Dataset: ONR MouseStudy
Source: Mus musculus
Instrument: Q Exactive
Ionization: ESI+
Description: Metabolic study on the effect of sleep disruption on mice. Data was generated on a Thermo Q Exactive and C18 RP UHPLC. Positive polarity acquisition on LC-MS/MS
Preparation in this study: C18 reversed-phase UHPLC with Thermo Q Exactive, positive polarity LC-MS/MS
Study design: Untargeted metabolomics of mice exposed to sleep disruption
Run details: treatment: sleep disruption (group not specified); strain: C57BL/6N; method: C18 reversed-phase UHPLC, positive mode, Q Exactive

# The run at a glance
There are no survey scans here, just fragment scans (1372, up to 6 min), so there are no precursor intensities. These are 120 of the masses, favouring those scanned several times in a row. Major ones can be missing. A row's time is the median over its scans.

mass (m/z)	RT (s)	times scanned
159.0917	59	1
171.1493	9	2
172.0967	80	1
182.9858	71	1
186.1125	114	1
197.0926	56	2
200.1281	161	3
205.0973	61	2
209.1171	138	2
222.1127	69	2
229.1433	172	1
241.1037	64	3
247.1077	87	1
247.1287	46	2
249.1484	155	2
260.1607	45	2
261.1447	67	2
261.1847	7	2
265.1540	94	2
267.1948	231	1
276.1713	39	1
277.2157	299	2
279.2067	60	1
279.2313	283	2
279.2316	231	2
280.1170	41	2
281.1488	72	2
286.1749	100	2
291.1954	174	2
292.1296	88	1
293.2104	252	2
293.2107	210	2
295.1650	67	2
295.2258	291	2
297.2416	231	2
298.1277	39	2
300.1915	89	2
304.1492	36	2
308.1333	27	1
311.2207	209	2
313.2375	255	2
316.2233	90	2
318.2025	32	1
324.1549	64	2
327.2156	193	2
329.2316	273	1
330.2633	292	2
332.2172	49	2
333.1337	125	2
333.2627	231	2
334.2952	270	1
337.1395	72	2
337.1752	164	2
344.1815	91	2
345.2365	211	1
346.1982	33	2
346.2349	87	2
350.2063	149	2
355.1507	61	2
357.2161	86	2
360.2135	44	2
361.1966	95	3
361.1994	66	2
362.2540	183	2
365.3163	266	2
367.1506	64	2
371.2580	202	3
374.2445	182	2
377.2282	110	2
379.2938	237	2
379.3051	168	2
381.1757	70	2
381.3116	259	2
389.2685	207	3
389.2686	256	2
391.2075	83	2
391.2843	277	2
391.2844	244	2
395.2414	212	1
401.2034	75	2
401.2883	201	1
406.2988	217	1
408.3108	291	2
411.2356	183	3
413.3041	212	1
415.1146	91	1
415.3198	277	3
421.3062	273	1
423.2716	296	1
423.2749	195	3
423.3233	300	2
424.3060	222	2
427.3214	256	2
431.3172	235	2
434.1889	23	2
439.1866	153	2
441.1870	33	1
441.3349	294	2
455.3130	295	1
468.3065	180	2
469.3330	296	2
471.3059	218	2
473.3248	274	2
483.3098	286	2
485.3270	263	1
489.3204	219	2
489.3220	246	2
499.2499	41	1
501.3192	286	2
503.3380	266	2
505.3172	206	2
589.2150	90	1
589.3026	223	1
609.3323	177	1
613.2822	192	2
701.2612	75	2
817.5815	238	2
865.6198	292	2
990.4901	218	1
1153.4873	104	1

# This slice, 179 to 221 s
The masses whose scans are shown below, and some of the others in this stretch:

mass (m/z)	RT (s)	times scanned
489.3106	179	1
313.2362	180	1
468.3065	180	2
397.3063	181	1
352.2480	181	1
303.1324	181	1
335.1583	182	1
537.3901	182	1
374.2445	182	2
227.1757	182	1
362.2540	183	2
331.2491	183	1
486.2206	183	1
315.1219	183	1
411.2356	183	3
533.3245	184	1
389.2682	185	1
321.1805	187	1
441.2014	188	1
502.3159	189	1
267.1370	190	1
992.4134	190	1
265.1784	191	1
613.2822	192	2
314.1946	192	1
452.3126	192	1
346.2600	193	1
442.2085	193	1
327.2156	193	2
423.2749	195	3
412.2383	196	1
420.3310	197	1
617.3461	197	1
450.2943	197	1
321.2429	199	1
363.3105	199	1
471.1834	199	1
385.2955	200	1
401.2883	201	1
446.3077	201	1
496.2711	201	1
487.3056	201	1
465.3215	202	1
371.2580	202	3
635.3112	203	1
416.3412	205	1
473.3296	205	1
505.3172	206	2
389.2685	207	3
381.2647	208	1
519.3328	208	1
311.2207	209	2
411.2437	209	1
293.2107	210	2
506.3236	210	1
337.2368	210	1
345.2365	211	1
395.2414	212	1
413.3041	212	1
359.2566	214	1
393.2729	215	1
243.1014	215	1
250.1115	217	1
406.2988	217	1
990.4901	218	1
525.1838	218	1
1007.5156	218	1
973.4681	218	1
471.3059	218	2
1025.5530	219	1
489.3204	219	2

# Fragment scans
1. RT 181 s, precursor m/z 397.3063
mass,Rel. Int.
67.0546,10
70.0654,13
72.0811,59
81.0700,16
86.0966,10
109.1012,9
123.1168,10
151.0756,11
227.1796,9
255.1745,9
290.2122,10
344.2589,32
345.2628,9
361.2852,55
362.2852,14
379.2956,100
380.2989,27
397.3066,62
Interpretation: Ion C22H41N2O4+, likely [M+H]+ of C22H40N2O4; structure open.
Fragment ions: 397.3066 C22H41N2O4+ (precursor); 379.2956 C22H39N2O3+ (loss of H2O); 361.2852 C22H37N2O2+ (loss of 2 H2O); 344.2589 C22H34NO2+ (loss of 2 H2O + NH3); 151.0756 C9H11O2+; 123.1168 C9H15+; 109.1012 C8H13+; 86.0966 C5H12N+; 81.0700 C6H9+; 72.0811 C4H10N+; 70.0654 C4H8N+; 67.0546 C5H7+

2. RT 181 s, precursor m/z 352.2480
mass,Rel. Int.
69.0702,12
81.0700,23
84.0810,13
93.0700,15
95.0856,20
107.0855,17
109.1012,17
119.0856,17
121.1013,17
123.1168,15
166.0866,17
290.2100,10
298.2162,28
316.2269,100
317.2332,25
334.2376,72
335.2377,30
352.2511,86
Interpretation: Ion formula C20H34NO4+; adduct and structure open.
Fragment ions: 352.2511 C20H34NO4+ (precursor); 334.2376 C20H32NO3+ (loss of H2O); 316.2269 C20H30NO2+ (loss of 2 H2O); 298.2162 C20H28NO+ (loss of 3 H2O); 290.2100 C18H28NO2+ (loss of C2H6O2); 166.0866 C9H12NO2+; 123.1168 C9H15+; 119.0856 C9H11+; 109.1012 C8H13+; 107.0855 C8H11+; 95.0856 C7H11+; 93.0700 C7H9+; 84.0810 C5H10N+; 81.0700 C6H9+; 69.0702 C5H9+

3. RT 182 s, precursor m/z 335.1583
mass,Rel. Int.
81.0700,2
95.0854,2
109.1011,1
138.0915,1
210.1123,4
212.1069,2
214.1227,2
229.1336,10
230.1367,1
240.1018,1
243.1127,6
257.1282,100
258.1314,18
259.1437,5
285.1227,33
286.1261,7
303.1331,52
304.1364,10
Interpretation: Ion C17H23N2O5+, likely [M+H]+ of C17H22N2O5; structure open.
Fragment ions: 303.1331 C16H19N2O4+ (loss of CH4O); 285.1227 C16H17N2O3+; 259.1437 C15H19N2O2+ (loss of C2H4O3); 257.1282 C15H17N2O2+ (loss of C2H6O3); 243.1127 C14H15N2O2+ (loss of C3H8O3); 229.1336 C14H17N2O+

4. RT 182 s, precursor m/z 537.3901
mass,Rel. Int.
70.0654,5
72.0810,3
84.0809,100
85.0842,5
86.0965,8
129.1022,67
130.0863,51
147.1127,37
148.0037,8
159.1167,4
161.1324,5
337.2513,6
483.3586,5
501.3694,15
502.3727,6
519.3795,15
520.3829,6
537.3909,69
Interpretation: Ion C30H53N2O6+, likely [M+H]+ of C30H52N2O6; structure open. Likely class: Steroids and steroid derivatives.
Fragment ions: 537.3909 C30H53N2O6+ (precursor); 519.3795 C30H51N2O5+ (loss of H2O); 501.3694 C30H49N2O4+ (loss of 2 H2O); 483.3586 C30H47N2O3+ (loss of 3 H2O); 161.1324 C12H17+; 159.1167 C12H15+; 147.1127 C6H15N2O2+; 130.0863 C6H12NO2+; 129.1022 C6H13N2O+; 86.0965 C5H12N+; 84.0809 C5H10N+; 70.0654 C4H8N+
Chance of each structure for C30H52N2O6 [M+H]+: Lys-bMCA, CC(CCC(=O)NC(CCCCN)C(=O)O)C1CCC2C3C(O)C(O)C4CC(O)CCC4(C)C3CCC12C (in silico) 7%; Lys-CA, CC(CCC(=O)NC(CCCCN)C(=O)O)C1CCC2C3C(O)CC4CC(O)CCC4(C)C3CC(O)C12C 5%; not listed 88%

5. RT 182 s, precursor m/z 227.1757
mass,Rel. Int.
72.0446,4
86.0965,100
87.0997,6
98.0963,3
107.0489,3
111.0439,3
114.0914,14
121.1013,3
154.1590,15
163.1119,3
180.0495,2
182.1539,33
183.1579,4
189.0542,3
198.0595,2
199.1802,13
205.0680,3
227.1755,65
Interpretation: Ion formula C12H23N2O2+; adduct and structure open. Likely class: Carboxylic acids and derivatives.
Fragment ions: 227.1755 C12H23N2O2+ (precursor); 199.1802 C11H23N2O+ (loss of CO); 182.1539 C11H20NO+ (loss of CH3NO); 154.1590 C10H20N+ (loss of C2H3NO2); 114.0914 C6H12NO+; 86.0965 C5H12N+

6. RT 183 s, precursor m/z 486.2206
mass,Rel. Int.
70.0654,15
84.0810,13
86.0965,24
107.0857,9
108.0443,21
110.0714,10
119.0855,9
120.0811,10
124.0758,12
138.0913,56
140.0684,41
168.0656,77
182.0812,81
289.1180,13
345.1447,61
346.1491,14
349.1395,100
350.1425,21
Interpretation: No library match. Formula: undetermined. By mass alone: 120.0811 C8H10N+, 119.0855 C9H11+, 107.0857 C8H11+, 86.0965 C5H12N+, 84.0810 C5H10N+, 70.0654 C4H8N+.

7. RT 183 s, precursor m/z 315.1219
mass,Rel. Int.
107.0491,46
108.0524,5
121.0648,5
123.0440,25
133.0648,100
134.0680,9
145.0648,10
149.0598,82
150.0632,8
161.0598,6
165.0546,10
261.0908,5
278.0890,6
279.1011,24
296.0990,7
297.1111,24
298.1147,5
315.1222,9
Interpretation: Ion formula C18H19O5+; adduct and structure open.
Fragment ions: 315.1222 C18H19O5+ (precursor); 297.1111 C18H17O4+ (loss of H2O); 279.1011 C18H15O3+ (loss of 2 H2O); 261.0908 C18H13O2+ (loss of 3 H2O); 165.0546 C9H9O3+; 161.0598 C10H9O2+; 149.0598 C9H9O2+; 145.0648 C10H9O+; 133.0648 C9H9O+; 123.0440 C7H7O2+; 121.0648 C8H9O+; 107.0491 C7H7O+

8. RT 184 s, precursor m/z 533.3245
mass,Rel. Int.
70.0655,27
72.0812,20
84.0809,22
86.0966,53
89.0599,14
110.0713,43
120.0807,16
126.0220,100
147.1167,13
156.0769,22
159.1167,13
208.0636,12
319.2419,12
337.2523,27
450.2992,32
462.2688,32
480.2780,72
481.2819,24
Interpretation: [M+NH4]+ of C26H45NO7S; a weak lead is taurohyocholic acid, CC(CCC(=O)NCCS(=O)(=O)O)C1CCC2C3C(O)C(O)C4CC(O)CCC4(C)C3CCC12C or something close to it. Likely class: Steroids and steroid derivatives.
Fragment ions: 480.2780 C26H42NO5S+ (loss of 2 H2O + NH3); 462.2688 C26H40NO4S+; 208.0636 C7H14NO4S+; 159.1167 C12H15+; 147.1167 C11H15+; 126.0220 C2H8NO3S+; 120.0807 C8H10N+; 86.0966 C5H12N+; 84.0809 C5H10N+; 72.0812 C4H10N+; 70.0655 C4H8N+
Chance of each structure for C26H45NO7S [M+NH4]+: taurohyocholic acid, CC(CCC(=O)NCCS(=O)(=O)O)C1CCC2C3C(O)C(O)C4CC(O)CCC4(C)C3CCC12C 18%; CC(CCC(=O)NCCS(=O)(=O)O)C1CCC2C3(O)CCC4CC(O)CCC4(C)C3CC(O)C12C 9%; not listed 73%

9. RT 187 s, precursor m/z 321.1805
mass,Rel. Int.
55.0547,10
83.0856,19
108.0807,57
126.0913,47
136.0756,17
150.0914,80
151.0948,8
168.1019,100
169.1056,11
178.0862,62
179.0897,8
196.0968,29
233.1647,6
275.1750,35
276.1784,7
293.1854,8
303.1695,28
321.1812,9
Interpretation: Ion C17H25N2O4+, likely [M+H]+ of C17H24N2O4; structure open.
Fragment ions: 321.1812 C17H25N2O4+ (precursor); 303.1695 C17H23N2O3+ (loss of H2O); 293.1854 C16H25N2O3+ (loss of CO); 275.1750 C16H23N2O2+ (loss of CH2O2); 233.1647 C14H21N2O+ (loss of C3H4O3); 196.0968 C10H14NO3+; 178.0862 C10H12NO2+; 168.1019 C9H14NO2+; 150.0914 C9H12NO+; 136.0756 C8H10NO+; 126.0913 C7H12NO+; 108.0807 C7H10N+; 83.0856 C6H11+; 55.0547 C4H7+

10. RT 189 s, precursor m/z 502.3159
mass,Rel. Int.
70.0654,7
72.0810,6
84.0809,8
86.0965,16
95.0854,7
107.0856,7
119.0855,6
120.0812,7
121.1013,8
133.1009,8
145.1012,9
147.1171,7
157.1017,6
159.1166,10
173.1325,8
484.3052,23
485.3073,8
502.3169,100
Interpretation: Ion formula probably C29H44NO6+.
Fragment ions: 502.3169 C29H44NO6+ (precursor); 484.3052 C29H42NO5+ (loss of H2O); 173.1325 C13H17+; 159.1166 C12H15+; 157.1017 C12H13+; 147.1171 C11H15+; 145.1012 C11H13+; 133.1009 C10H13+; 120.0812 C8H10N+; 119.0855 C9H11+; 107.0856 C8H11+; 95.0854 C7H11+; 86.0965 C5H12N+; 84.0809 C5H10N+; 72.0810 C4H10N+; 70.0654 C4H8N+

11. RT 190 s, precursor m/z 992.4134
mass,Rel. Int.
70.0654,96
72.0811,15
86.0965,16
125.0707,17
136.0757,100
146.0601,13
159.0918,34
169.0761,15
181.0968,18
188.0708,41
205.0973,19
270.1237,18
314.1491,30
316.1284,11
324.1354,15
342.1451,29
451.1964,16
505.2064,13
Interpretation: [M+H]+ of C50H57N9O13: Legumenin, CC(C)C1NC(=O)C2NC(=O)C(Cc3ccc(O)cc3)NC(=O)C3CCCN3C(=O)C3CC(Oc4ccc(cc4)CC(NC1=O)C(=O)NC(C(C)O)C(=O)NC(C(=O)O)Cc1cn2c2ccccc12)C(=O)N3, or an isomer much like it.
Fragment ions: 270.1237 C15H16N3O2+; 205.0973 C11H13N2O2+; 188.0708 C11H10NO2+; 181.0968 C9H13N2O2+; 169.0761 C11H9N2+; 159.0918 C10H11N2+; 146.0601 C9H8NO+; 136.0757 C8H10NO+; 125.0707 C6H9N2O+; 86.0965 C5H12N+; 72.0811 C4H10N+; 70.0654 C4H8N+
Chance of each structure for C50H57N9O13 [M+H]+: Legumenin, CC(C)C1NC(=O)C2NC(=O)C(Cc3ccc(O)cc3)NC(=O)C3CCCN3C(=O)C3CC(Oc4ccc(cc4)CC(NC1=O)C(=O)NC(C(C)O)C(=O)NC(C(=O)O)Cc1cn2c2ccccc12)C(=O)N3 40%; not listed 60%

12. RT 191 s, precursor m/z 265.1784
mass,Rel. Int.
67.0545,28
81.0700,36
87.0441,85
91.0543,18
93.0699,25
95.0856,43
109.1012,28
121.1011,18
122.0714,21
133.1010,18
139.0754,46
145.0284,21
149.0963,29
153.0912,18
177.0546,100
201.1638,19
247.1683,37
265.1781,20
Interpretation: Ion formula probably C16H25O3+. A better scan would help confirm this.
Fragment ions: 265.1781 C16H25O3+ (precursor); 247.1683 C16H23O2+ (loss of H2O); 201.1638 C15H21+ (loss of CH2O2 + H2O); 153.0912 C9H13O2+; 149.0963 C10H13O+; 139.0754 C8H11O2+; 133.1010 C10H13+; 109.1012 C8H13+; 95.0856 C7H11+; 93.0699 C7H9+; 91.0543 C7H7+; 87.0441 C4H7O2+; 81.0700 C6H9+; 67.0545 C5H7+
Chance of each structure for C16H24O3 [M+H]+: dinor-OPDA, CCC=CCC1C(=O)C=CC1CCCCCC(=O)O 7%; not listed 93%

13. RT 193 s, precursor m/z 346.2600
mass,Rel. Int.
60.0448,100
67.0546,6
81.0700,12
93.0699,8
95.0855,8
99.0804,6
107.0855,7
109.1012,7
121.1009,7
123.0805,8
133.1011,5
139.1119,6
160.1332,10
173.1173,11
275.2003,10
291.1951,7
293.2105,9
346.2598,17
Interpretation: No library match. Candidate ion formulas, none certain: C18H36NO5+, score 0.47. By mass alone: 133.1011 C10H13+, 109.1012 C8H13+, 107.0855 C8H11+, 95.0855 C7H11+, 93.0699 C7H9+, 81.0700 C6H9+, 67.0546 C5H7+, 60.0448 C2H6NO+.

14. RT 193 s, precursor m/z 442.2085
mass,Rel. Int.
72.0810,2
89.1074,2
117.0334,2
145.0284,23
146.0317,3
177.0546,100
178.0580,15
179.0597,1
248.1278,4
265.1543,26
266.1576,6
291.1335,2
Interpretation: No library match. Formula: undetermined.

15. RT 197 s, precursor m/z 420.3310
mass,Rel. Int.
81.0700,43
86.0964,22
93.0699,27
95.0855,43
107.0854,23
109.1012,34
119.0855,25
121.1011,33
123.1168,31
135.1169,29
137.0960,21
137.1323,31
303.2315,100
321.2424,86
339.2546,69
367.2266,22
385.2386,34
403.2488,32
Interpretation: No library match. Candidate ion formulas, none certain: C22H46NO6+, score 0.36. By mass alone: 137.1323 C10H17+, 135.1169 C10H15+, 123.1168 C9H15+, 119.0855 C9H11+, 109.1012 C8H13+, 107.0854 C8H11+, 95.0855 C7H11+, 93.0699 C7H9+, 86.0964 C5H12N+, 81.0700 C6H9+.

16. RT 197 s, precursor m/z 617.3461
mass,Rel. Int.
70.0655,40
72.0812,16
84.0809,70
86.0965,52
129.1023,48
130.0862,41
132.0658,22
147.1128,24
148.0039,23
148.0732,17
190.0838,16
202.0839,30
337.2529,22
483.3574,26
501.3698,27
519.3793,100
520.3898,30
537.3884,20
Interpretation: Ion formula probably C30H53N2O9S+. Likely class: Steroids and steroid derivatives.
Fragment ions: 537.3884 C30H53N2O6+ (loss of SO3); 520.3898 C30H52N2O5+•; 519.3793 C30H51N2O5+ (loss of H2O4S); 501.3698 C27H53N2O4S+; 483.3574 C27H49NO6+•; 147.1128 C6H15N2O2+; 132.0658 C5H10NO3+; 130.0862 C6H12NO2+; 129.1023 C6H13N2O+; 86.0965 C5H12N+; 84.0809 C5H10N+; 72.0812 C4H10N+; 70.0655 C4H8N+

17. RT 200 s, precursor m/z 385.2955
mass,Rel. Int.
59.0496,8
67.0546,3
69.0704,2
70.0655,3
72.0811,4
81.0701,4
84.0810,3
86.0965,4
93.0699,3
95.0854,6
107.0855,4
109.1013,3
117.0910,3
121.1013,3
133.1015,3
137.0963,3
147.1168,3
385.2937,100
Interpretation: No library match. Candidate ion formulas, none certain: C23H37N4O+, score 0.08. By mass alone: 147.1168 C11H15+, 133.1015 C10H13+, 109.1013 C8H13+, 107.0855 C8H11+, 95.0854 C7H11+, 93.0699 C7H9+, 86.0965 C5H12N+, 84.0810 C5H10N+, 81.0701 C6H9+, 72.0811 C4H10N+, 70.0655 C4H8N+, 69.0704 C5H9+, 67.0546 C5H7+, 59.0496 C3H7O+.

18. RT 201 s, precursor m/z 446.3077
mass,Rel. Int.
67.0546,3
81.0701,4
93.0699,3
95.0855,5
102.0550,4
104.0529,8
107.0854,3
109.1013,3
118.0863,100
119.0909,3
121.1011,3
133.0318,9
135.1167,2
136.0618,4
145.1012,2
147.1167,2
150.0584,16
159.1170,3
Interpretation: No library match. Candidate ion formulas, none certain: C27H44NO2S+, score 0.15. By mass alone: 118.0863 C5H12NO2+, 95.0855 C7H11+.

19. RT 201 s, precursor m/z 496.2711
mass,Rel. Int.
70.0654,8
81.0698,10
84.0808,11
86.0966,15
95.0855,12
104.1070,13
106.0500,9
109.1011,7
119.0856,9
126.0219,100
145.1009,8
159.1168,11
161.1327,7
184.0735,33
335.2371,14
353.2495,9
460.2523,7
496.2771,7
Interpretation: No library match. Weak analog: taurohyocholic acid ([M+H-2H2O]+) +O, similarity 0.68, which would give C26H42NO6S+. Candidate ion formulas, none certain: C26H42NO6S+, score 0.42. By mass alone: 161.1327 C12H17+, 159.1168 C12H15+, 145.1009 C11H13+, 119.0856 C9H11+, 109.1011 C8H13+, 106.0500 C3H8NO3+, 104.1070 C5H14NO+, 95.0855 C7H11+, 86.0966 C5H12N+, 84.0808 C5H10N+, 81.0698 C6H9+, 70.0654 C4H8N+.

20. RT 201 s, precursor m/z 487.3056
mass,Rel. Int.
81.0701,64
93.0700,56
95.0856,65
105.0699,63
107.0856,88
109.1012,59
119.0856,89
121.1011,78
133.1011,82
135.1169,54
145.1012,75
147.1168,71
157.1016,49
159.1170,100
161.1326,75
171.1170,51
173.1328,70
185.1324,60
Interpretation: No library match. Formula: undetermined. By mass alone: 173.1328 C13H17+, 171.1170 C13H15+, 161.1326 C12H17+, 159.1170 C12H15+, 157.1016 C12H13+, 147.1168 C11H15+, 145.1012 C11H13+, 135.1169 C10H15+, 133.1011 C10H13+, 119.0856 C9H11+, 109.1012 C8H13+, 107.0856 C8H11+, 105.0699 C8H9+, 95.0856 C7H11+, 93.0700 C7H9+, 81.0701 C6H9+.

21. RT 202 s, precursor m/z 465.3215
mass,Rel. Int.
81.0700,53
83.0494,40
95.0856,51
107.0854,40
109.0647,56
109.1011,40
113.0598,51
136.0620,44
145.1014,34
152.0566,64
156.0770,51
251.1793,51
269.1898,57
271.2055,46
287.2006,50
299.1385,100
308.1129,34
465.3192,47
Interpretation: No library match. Formula: undetermined. By mass alone: 145.1014 C11H13+, 109.1011 C8H13+, 107.0854 C8H11+, 95.0856 C7H11+, 81.0700 C6H9+.

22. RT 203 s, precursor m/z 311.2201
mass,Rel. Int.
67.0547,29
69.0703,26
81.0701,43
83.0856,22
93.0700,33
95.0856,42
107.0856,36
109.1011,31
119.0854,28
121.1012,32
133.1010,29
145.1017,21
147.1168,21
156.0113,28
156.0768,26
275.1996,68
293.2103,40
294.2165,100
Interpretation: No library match. Formula: undetermined. Precursor loses H2O to 293.2103, 2 H2O to 275.1996. By mass alone: 147.1168 C11H15+, 133.1010 C10H13+, 119.0854 C9H11+, 109.1011 C8H13+, 107.0856 C8H11+, 95.0856 C7H11+, 93.0700 C7H9+, 83.0856 C6H11+, 81.0701 C6H9+, 69.0703 C5H9+, 67.0547 C5H7+.

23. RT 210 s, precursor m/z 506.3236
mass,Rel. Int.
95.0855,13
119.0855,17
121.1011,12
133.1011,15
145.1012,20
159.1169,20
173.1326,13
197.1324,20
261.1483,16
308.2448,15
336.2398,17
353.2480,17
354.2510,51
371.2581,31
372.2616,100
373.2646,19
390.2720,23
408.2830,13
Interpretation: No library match. Formula: undetermined. By mass alone: 173.1326 C13H17+, 159.1169 C12H15+, 145.1012 C11H13+, 133.1011 C10H13+, 119.0855 C9H11+, 95.0855 C7H11+.

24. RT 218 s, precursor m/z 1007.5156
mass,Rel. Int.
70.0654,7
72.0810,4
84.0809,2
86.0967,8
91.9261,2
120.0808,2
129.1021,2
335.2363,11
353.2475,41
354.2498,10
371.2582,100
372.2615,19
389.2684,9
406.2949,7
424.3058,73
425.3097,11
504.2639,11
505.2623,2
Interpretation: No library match. Formula: undetermined. By mass alone: 86.0967 C5H12N+, 70.0654 C4H8N+.

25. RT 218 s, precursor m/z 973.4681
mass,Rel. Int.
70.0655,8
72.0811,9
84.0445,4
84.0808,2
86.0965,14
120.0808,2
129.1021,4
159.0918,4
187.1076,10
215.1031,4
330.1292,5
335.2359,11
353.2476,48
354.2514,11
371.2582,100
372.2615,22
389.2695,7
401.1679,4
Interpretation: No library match. Formula: undetermined. By mass alone: 86.0965 C5H12N+, 72.0811 C4H10N+, 70.0655 C4H8N+.

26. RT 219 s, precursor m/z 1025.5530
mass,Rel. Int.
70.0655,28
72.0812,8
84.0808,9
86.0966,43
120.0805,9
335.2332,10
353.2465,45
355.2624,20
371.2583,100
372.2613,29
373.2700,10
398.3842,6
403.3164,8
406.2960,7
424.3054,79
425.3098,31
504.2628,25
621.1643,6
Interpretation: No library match. Formula: undetermined. By mass alone: 120.0805 C8H10N+, 86.0966 C5H12N+, 84.0808 C5H10N+, 72.0812 C4H10N+, 70.0655 C4H8N+.

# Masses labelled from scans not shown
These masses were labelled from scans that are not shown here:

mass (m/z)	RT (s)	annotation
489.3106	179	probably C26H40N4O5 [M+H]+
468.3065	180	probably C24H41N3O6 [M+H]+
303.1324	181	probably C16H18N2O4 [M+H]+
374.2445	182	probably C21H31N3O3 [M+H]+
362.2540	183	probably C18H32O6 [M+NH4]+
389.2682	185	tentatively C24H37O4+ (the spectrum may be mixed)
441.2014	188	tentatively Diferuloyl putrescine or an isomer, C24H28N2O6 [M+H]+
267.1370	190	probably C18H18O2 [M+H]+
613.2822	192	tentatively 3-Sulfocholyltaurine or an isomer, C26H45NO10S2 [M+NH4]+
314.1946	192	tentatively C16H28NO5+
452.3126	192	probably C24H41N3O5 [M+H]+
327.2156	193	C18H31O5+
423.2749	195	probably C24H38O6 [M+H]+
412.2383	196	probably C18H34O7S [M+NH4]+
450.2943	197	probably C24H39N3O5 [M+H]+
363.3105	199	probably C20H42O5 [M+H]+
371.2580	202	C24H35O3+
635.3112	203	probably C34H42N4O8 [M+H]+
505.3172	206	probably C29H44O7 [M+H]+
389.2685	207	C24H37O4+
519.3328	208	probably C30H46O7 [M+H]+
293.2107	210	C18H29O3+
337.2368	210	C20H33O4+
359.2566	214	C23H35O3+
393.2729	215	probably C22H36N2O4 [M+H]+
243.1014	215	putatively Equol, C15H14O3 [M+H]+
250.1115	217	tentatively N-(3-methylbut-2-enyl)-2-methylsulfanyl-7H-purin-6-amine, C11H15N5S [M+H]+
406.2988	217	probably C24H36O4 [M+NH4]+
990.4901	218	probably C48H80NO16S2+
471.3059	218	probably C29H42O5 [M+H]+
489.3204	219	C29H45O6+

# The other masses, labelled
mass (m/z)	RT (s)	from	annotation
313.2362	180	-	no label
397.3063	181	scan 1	probably C22H40N2O4 [M+H]+
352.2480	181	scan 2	C20H34NO4+
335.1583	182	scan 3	probably C17H22N2O5 [M+H]+
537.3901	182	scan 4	probably C30H52N2O6 [M+H]+
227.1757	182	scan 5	C12H23N2O2+
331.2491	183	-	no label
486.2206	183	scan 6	no label
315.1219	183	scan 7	C18H19O5+
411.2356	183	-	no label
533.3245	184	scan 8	tentatively taurohyocholic acid or an isomer, C26H45NO7S [M+NH4]+
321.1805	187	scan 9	probably C17H24N2O4 [M+H]+
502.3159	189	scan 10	tentatively C29H44NO6+
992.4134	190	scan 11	Legumenin or an isomer, C50H57N9O13 [M+H]+
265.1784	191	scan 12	tentatively C16H25O3+
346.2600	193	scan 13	no label
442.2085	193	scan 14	no label
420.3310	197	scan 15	no label
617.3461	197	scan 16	tentatively C30H53N2O9S+
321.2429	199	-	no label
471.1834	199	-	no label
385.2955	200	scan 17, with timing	probably [M+Na]+ of the molecule that gives 363.3105 (C20H42O5)
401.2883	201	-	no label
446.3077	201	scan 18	no label
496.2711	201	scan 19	no label
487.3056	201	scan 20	no label
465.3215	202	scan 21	no label
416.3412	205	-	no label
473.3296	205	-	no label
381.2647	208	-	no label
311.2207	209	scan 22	no label
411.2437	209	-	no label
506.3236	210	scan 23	no label
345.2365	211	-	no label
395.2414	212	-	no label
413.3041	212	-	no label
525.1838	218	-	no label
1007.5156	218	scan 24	no label
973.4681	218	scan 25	no label
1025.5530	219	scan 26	no label

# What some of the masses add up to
- At 199 s, 2 masses probably come from one molecule, C20H42O5: 363.3105 [M+H]+ and 385.2955 [M+Na]+.